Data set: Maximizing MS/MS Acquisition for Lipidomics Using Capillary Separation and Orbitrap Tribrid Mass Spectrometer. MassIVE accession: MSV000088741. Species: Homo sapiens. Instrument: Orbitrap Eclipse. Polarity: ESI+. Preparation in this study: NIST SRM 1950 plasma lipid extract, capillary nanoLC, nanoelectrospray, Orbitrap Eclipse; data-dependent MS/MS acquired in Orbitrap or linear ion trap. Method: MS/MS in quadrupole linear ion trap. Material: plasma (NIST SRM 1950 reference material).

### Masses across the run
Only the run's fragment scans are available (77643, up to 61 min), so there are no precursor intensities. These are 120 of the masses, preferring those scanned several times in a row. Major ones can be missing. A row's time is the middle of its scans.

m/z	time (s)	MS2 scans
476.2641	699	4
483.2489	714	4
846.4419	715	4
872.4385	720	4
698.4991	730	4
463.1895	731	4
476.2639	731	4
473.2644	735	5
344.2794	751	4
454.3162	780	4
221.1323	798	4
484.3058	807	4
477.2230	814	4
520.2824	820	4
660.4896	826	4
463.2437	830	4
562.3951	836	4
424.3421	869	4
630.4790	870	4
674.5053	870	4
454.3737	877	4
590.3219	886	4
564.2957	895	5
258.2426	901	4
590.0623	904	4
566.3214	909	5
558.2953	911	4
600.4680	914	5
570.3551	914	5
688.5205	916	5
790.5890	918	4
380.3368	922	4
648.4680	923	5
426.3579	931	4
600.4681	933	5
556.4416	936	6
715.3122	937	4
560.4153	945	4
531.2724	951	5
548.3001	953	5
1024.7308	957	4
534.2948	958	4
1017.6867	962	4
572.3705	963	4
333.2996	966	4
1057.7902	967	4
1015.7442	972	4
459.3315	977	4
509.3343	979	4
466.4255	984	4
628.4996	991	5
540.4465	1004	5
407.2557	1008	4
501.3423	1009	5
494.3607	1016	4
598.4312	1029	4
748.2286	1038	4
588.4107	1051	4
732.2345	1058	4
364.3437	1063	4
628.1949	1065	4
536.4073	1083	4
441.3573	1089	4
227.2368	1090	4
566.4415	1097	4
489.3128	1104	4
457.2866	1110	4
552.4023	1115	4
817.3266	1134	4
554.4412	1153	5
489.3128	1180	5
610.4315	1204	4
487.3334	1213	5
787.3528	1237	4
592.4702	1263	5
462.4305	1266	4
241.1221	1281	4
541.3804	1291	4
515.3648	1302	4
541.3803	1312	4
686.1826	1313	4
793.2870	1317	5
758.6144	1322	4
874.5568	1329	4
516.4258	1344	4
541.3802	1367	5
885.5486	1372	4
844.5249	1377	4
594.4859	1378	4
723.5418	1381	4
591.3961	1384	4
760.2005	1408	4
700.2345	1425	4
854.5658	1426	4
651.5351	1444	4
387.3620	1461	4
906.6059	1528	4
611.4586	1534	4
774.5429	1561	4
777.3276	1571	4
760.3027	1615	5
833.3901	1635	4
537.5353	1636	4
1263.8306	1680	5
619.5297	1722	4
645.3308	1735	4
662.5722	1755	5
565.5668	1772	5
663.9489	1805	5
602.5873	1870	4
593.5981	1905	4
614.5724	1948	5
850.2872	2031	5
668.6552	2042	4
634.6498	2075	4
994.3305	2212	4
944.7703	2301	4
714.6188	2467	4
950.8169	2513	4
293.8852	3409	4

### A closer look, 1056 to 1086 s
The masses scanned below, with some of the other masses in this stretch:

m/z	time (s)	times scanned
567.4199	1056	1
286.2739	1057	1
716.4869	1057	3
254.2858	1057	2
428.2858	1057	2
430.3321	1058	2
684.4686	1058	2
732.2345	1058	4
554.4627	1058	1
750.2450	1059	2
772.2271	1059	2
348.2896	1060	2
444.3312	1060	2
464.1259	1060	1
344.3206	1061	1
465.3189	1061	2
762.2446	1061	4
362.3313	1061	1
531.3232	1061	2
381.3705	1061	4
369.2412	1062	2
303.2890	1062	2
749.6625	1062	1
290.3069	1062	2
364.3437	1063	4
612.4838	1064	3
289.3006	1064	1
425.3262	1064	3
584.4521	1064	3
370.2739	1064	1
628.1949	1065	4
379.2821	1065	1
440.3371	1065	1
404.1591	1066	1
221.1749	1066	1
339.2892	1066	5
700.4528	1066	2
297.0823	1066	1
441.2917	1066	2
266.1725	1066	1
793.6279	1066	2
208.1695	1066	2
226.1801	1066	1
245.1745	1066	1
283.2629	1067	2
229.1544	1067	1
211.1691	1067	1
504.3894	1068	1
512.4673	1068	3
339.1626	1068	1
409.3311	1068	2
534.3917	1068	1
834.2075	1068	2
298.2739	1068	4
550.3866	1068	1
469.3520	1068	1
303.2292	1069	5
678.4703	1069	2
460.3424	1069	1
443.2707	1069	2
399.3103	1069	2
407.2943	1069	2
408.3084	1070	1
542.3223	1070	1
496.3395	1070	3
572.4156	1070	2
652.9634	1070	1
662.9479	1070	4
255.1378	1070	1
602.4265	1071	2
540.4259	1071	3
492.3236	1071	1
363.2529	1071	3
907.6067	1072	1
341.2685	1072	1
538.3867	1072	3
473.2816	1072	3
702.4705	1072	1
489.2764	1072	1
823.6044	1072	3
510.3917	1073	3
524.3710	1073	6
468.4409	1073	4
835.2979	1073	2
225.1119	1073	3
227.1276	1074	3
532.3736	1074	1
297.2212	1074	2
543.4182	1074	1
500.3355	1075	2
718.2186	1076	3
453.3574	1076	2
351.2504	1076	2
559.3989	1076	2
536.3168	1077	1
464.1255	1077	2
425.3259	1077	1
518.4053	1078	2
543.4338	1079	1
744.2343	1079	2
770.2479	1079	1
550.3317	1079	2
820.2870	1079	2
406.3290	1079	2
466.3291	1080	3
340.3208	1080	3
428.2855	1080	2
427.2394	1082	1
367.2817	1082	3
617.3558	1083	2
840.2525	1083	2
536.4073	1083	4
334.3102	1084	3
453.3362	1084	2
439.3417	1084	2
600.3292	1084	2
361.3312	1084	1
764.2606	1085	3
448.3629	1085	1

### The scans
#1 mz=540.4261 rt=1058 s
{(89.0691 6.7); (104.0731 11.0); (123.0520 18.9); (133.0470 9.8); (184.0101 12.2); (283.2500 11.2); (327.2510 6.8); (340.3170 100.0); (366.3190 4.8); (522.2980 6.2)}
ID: Best ion formula, uncertain: C31H58NO6+.

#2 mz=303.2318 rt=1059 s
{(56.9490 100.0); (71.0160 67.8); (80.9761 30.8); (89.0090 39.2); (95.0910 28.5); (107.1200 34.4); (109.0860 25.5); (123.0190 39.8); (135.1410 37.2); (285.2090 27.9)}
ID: Best ion formula, uncertain: C20H31O2+. Much of the strong signal is not assigned to this ion.

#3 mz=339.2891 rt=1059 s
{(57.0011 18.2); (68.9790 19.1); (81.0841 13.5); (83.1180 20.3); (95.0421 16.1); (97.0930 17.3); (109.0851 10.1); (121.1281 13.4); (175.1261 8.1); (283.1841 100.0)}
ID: Composition C21H39O3+; not identified further. This scan alone may not settle the call. Much of the strong signal is not assigned to this ion.

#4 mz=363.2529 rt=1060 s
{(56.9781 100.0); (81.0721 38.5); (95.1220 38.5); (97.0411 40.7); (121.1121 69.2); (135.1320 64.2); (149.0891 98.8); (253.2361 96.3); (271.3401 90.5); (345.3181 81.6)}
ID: Best ion formula, uncertain: C22H35O4+. Much of the strong signal is not assigned to this ion.

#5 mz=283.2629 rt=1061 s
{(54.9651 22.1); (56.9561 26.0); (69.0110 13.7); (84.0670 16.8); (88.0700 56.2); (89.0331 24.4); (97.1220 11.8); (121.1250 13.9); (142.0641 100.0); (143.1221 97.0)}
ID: Best ion formula, uncertain: C18H35O2+. Much of the strong signal is not assigned to this ion.

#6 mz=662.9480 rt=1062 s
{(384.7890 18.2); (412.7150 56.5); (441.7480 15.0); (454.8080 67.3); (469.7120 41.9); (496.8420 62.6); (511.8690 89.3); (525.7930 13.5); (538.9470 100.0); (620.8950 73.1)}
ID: Reads as inorganic or metal-containing ion.

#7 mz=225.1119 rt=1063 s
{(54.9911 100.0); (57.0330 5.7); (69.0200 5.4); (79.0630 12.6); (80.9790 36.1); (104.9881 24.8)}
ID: Composition C12H17O4+; not identified further. This scan alone may not settle the call.

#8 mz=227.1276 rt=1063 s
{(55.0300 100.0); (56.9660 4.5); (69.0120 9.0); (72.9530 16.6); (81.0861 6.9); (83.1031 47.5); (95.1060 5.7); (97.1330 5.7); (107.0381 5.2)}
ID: Composition C12H19O4+; not identified further. This scan alone may not settle the call. Much of the strong signal is not assigned to this ion.

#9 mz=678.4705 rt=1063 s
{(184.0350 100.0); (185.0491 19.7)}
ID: Best ion formula, uncertain: C35H69NO9P+. Another ion of the same compound would help confirm this.

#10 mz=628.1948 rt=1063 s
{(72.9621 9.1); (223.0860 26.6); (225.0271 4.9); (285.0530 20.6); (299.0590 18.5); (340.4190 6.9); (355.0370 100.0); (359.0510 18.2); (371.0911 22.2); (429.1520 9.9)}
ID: Reads as siloxane background ion. This scan alone may not settle the call.

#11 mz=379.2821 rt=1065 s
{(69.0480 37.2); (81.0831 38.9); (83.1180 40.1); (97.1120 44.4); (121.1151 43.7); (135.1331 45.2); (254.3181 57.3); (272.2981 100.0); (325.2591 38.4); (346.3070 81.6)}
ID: Composition C21H40NaO4+; not identified further. Another ion of the same compound would help confirm this. Much of the strong signal is not assigned to this ion.

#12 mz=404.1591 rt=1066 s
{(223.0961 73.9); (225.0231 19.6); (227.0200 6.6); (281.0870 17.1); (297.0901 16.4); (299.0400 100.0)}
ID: Reads as siloxane background ion. This scan alone may not settle the call.

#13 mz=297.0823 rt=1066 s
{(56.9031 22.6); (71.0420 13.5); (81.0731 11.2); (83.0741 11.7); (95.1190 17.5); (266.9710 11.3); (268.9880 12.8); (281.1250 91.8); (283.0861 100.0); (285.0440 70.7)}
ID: Reads as metal adduct ion. This scan alone may not settle the call.

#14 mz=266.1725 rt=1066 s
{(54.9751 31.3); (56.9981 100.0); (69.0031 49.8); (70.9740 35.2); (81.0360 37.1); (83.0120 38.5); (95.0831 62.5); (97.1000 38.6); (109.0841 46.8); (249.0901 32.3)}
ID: Best ion formula, uncertain: C13H25NNaO3+. Another ion of the same compound would help confirm this. Much of the strong signal is not assigned to this ion.

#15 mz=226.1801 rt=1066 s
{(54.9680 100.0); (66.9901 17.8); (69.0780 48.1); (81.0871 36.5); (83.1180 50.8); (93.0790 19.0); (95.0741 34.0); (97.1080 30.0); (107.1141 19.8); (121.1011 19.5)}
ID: Best ion formula, uncertain: C13H24NO2+. Much of the strong signal is not assigned to this ion.

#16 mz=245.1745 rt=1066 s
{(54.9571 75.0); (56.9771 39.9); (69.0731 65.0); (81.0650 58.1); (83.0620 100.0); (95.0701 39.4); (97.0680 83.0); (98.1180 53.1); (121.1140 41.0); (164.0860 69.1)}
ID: Best ion formula, uncertain: C13H25O4+. Another ion of the same compound would help confirm this. Much of the strong signal is not assigned to this ion.

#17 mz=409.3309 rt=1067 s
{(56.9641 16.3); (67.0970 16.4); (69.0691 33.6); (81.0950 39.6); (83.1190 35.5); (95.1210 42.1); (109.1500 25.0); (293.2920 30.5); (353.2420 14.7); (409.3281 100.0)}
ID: Composition C25H45O4+; not identified further. This scan alone may not settle the call. Much of the strong signal is not assigned to this ion.

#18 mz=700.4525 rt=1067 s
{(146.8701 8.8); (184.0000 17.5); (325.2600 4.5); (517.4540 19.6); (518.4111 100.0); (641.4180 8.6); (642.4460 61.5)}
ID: Probably PC 27:1;O, C35H68NO9P, as [M+Na]+. This scan alone may not settle the call.
Assigned peaks:
641.4180: C35H62O8P+

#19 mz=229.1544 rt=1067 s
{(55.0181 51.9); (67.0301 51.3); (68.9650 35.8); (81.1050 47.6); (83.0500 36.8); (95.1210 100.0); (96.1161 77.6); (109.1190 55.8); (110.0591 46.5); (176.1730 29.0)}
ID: No formula scored well. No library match.

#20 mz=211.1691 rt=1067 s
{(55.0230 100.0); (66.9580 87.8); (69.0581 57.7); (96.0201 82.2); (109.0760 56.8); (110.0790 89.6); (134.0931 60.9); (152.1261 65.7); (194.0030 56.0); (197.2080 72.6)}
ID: Best ion formula, uncertain: C13H23O2+. Another ion of the same compound would help confirm this. Much of the strong signal is not assigned to this ion.

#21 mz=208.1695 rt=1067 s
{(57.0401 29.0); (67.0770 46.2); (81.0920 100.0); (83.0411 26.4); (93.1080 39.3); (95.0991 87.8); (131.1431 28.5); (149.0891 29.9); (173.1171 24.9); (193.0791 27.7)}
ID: Best ion formula, uncertain: C13H22NO+. Much of the strong signal is not assigned to this ion.

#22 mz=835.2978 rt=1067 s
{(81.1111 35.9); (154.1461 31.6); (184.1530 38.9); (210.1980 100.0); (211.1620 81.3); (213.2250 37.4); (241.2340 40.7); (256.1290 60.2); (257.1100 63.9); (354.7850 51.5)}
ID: No formula scored well. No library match.

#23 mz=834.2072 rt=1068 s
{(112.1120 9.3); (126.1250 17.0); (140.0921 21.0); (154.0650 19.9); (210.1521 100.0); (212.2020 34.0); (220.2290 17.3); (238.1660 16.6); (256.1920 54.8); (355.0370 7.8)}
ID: No formula scored well. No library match.

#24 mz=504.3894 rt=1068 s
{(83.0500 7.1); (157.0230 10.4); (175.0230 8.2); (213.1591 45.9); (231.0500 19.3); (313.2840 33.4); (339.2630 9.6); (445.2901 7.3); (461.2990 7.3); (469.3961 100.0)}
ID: Best ion formula, uncertain: C27H54NO7+. This scan alone may not settle the call. Much of the strong signal is not assigned to this ion.

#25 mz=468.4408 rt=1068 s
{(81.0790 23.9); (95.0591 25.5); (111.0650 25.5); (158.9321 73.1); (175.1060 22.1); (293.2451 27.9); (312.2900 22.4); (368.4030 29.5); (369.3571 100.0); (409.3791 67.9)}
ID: Best ion formula, uncertain: C29H58NO3+. Much of the strong signal is not assigned to this ion.

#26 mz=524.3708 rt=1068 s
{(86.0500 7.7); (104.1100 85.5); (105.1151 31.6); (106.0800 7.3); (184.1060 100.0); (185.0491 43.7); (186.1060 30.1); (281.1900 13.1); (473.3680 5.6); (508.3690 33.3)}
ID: Composition C26H55NO7P+; not identified further. Much of the strong signal is not assigned to this ion.

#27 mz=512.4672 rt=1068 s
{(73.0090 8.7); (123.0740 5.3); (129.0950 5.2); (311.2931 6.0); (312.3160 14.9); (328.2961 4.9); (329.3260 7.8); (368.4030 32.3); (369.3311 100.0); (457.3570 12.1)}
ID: Best ion formula, uncertain: C31H62NO4+. This scan alone may not settle the call. Much of the strong signal is not assigned to this ion.

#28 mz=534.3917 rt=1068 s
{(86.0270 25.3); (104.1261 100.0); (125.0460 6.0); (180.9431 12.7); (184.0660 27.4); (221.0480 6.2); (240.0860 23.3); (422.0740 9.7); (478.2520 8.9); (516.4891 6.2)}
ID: Best ion formula, uncertain: C28H57NO6P+. This scan alone may not settle the call.

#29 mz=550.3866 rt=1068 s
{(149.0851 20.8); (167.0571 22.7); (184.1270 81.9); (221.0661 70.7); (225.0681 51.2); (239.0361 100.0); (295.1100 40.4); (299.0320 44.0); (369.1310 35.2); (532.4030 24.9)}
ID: Best ion formula, uncertain: C28H57NO7P+.

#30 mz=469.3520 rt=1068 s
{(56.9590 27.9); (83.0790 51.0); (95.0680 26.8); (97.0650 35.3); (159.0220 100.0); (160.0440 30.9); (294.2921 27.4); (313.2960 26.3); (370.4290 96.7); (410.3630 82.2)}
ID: Best ion formula, uncertain: C27H49O6+. Much of the strong signal is not assigned to this ion.

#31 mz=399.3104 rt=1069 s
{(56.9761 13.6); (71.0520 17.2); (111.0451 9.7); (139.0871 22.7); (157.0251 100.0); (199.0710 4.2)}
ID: Best ion formula, uncertain: C23H43O5+. This scan alone may not settle the call. Much of the strong signal is not assigned to this ion.

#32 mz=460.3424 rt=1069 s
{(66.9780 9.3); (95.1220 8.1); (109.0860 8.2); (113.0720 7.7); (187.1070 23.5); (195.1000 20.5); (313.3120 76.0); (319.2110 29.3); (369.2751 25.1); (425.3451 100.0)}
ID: Best ion formula, uncertain: C28H46NO4+. Much of the strong signal is not assigned to this ion.

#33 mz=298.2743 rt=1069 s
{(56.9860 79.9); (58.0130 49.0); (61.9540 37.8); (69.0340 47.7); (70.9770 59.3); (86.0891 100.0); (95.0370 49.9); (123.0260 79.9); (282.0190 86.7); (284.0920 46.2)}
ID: Best ion formula, uncertain: C18H36NO2+. Much of the strong signal is not assigned to this ion.

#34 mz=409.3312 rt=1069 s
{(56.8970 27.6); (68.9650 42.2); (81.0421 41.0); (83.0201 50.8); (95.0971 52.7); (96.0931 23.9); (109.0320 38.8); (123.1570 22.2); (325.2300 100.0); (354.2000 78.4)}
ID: Composition C25H45O4+; not identified further. This scan alone may not settle the call. Much of the strong signal is not assigned to this ion.

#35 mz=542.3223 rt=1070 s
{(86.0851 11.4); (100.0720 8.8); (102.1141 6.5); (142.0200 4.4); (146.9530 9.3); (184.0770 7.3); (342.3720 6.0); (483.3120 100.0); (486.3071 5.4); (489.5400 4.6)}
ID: Composition C26H50NNaO7P+; not identified further. Another ion of the same compound would help confirm this.

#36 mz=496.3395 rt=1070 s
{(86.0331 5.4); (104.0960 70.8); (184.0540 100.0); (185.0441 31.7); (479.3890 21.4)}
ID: Composition C24H51NO7P+; not identified further. This scan alone may not settle the call. Much of the strong signal is not assigned to this ion.

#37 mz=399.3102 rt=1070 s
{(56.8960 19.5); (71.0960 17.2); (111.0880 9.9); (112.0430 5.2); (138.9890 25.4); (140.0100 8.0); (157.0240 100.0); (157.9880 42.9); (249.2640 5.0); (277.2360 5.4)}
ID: Best ion formula, uncertain: C23H43O5+. This scan alone may not settle the call. Much of the strong signal is not assigned to this ion.

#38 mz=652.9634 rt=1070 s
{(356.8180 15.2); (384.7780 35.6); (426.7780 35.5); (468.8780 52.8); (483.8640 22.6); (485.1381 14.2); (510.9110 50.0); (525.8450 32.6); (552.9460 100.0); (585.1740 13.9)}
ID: Reads as inorganic or metal-containing ion.

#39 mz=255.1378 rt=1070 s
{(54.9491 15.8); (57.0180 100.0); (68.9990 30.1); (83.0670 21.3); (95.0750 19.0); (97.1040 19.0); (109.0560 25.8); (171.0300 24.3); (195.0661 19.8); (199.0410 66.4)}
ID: No formula scored well. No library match.

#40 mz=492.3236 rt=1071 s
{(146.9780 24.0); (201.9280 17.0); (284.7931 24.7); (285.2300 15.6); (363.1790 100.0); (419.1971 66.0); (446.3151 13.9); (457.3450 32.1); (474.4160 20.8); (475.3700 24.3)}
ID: No formula scored well. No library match.

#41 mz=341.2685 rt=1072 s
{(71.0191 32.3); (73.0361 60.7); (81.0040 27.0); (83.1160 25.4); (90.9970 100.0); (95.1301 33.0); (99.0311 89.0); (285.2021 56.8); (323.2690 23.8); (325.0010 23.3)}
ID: Best ion formula, uncertain: C20H37O4+. Much of the strong signal is not assigned to this ion.

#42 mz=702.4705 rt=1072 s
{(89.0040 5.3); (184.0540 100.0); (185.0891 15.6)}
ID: Best ion formula, uncertain: C37H69NO9P+. This scan alone may not settle the call. Much of the strong signal is not assigned to this ion.

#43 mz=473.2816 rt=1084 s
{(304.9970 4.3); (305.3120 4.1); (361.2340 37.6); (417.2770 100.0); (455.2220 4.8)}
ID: Best ion formula, uncertain: C28H42O4P+. This scan alone may not settle the call.

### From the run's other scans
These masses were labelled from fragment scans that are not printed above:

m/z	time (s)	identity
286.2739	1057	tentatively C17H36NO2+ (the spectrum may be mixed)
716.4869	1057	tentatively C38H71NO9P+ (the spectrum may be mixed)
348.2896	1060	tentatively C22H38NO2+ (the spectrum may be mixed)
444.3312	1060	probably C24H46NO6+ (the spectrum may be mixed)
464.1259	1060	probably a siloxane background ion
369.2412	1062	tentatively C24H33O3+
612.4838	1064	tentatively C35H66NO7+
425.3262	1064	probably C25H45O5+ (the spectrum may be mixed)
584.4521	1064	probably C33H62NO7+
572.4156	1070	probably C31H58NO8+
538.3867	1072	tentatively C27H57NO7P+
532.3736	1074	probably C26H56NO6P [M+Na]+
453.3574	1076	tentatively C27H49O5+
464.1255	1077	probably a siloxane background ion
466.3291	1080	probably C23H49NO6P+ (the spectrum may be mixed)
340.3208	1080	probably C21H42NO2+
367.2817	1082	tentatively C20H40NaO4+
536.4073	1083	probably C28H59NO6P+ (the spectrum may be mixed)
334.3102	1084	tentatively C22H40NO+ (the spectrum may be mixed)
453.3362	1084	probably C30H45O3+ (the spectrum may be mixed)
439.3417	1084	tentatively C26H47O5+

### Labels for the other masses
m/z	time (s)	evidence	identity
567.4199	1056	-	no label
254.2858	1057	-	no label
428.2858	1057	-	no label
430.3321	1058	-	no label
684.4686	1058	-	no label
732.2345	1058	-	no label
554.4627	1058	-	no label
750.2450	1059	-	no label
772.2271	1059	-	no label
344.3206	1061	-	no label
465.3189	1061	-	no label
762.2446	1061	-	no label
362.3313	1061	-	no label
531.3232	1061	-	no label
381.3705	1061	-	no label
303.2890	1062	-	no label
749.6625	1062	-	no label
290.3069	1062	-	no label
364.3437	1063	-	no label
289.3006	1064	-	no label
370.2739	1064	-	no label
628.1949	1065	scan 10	probably a siloxane background ion
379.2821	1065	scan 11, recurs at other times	probably C21H40NaO4+ (the spectrum may be mixed) (perhaps background, or a peak's tail)
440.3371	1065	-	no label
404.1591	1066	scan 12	probably a siloxane background ion
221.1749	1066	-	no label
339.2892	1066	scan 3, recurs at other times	probably C21H39O3+ (the spectrum may be mixed) (perhaps background, or a peak's tail)
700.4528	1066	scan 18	likely PC 27:1;O, C35H68NO9P [M+Na]+
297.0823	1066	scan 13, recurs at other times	probably a metal adduct ion (perhaps background, or a peak's tail)
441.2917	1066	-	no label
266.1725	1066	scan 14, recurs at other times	tentatively C13H25NNaO3+ (the spectrum may be mixed) (perhaps background, or a peak's tail)
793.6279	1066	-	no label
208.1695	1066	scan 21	tentatively C13H22NO+ (the spectrum may be mixed)
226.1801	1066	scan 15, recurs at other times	tentatively C13H24NO2+ (the spectrum may be mixed) (perhaps background, or a peak's tail)
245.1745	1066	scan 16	tentatively C13H25O4+ (the spectrum may be mixed)
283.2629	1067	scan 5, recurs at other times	tentatively C18H35O2+ (the spectrum may be mixed) (perhaps background, or a peak's tail)
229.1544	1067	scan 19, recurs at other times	no label (perhaps background, or a peak's tail)
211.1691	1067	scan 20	tentatively C13H23O2+ (the spectrum may be mixed)
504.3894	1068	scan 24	tentatively C27H54NO7+ (the spectrum may be mixed)
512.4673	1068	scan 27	tentatively C31H62NO4+ (the spectrum may be mixed)
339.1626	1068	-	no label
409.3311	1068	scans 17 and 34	probably C25H45O4+ (the spectrum may be mixed)
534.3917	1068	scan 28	tentatively C28H57NO6P+
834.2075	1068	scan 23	no label
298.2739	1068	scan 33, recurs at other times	tentatively C18H36NO2+ (the spectrum may be mixed) (perhaps background, or a peak's tail)
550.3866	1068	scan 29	tentatively C28H57NO7P+
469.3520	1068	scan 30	tentatively C27H49O6+ (the spectrum may be mixed)
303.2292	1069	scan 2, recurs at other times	tentatively C20H31O2+ (the spectrum may be mixed) (perhaps background, or a peak's tail)
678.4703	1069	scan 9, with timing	probably [M+H]+ of the molecule that gives 700.4528 (likely PC 27:1;O)
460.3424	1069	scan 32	tentatively C28H46NO4+ (the spectrum may be mixed)
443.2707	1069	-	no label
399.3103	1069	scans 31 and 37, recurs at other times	tentatively C23H43O5+ (the spectrum may be mixed) (perhaps background, or a peak's tail)
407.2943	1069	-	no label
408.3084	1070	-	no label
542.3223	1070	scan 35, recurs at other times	probably C26H50NNaO7P+ (perhaps background, or a peak's tail)
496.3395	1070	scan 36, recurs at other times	probably C24H51NO7P+ (the spectrum may be mixed) (perhaps background, or a peak's tail)
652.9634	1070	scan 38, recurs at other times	probably an inorganic or metal-containing ion (perhaps background, or a peak's tail)
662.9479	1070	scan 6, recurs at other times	probably an inorganic or metal-containing ion (perhaps background, or a peak's tail)
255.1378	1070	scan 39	no label
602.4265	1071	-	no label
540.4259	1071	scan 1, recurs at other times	tentatively C31H58NO6+ (perhaps background, or a peak's tail)
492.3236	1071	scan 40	no label
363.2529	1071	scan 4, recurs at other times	tentatively C22H35O4+ (the spectrum may be mixed) (perhaps background, or a peak's tail)
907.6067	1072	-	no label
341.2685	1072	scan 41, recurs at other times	tentatively C20H37O4+ (the spectrum may be mixed) (perhaps background, or a peak's tail)
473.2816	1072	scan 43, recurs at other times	tentatively C28H42O4P+ (perhaps background, or a peak's tail)
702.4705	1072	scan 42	tentatively C37H69NO9P+ (the spectrum may be mixed)
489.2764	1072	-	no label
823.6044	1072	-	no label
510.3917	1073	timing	probably [M+H]+ of the molecule that gives 532.3736 (C26H56NO6P)
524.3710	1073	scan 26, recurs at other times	probably C26H55NO7P+ (the spectrum may be mixed) (perhaps background, or a peak's tail)
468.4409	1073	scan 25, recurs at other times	tentatively C29H58NO3+ (the spectrum may be mixed) (perhaps background, or a peak's tail)
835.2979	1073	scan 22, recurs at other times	no label (perhaps background, or a peak's tail)
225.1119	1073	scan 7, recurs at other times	probably C12H17O4+ (perhaps background, or a peak's tail)
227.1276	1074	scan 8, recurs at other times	probably C12H19O4+ (the spectrum may be mixed) (perhaps background, or a peak's tail)
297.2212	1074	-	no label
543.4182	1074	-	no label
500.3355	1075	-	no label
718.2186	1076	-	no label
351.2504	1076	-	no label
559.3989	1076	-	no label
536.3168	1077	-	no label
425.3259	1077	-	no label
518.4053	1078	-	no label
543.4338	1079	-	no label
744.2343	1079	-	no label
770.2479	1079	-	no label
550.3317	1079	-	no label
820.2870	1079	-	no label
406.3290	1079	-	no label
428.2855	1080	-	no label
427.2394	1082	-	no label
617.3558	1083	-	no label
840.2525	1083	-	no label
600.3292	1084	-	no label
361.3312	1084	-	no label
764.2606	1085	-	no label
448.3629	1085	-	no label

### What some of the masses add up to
- At 1066 s, 2 masses probably come from one molecule, likely PC 27:1;O (C35H68NO9P): 700.4528 [M+Na]+ and 678.4703 [M+H]+.
- At 1074 s, 2 masses probably come from one molecule, C26H56NO6P: 532.3736 [M+Na]+ and 510.3917 [M+H]+.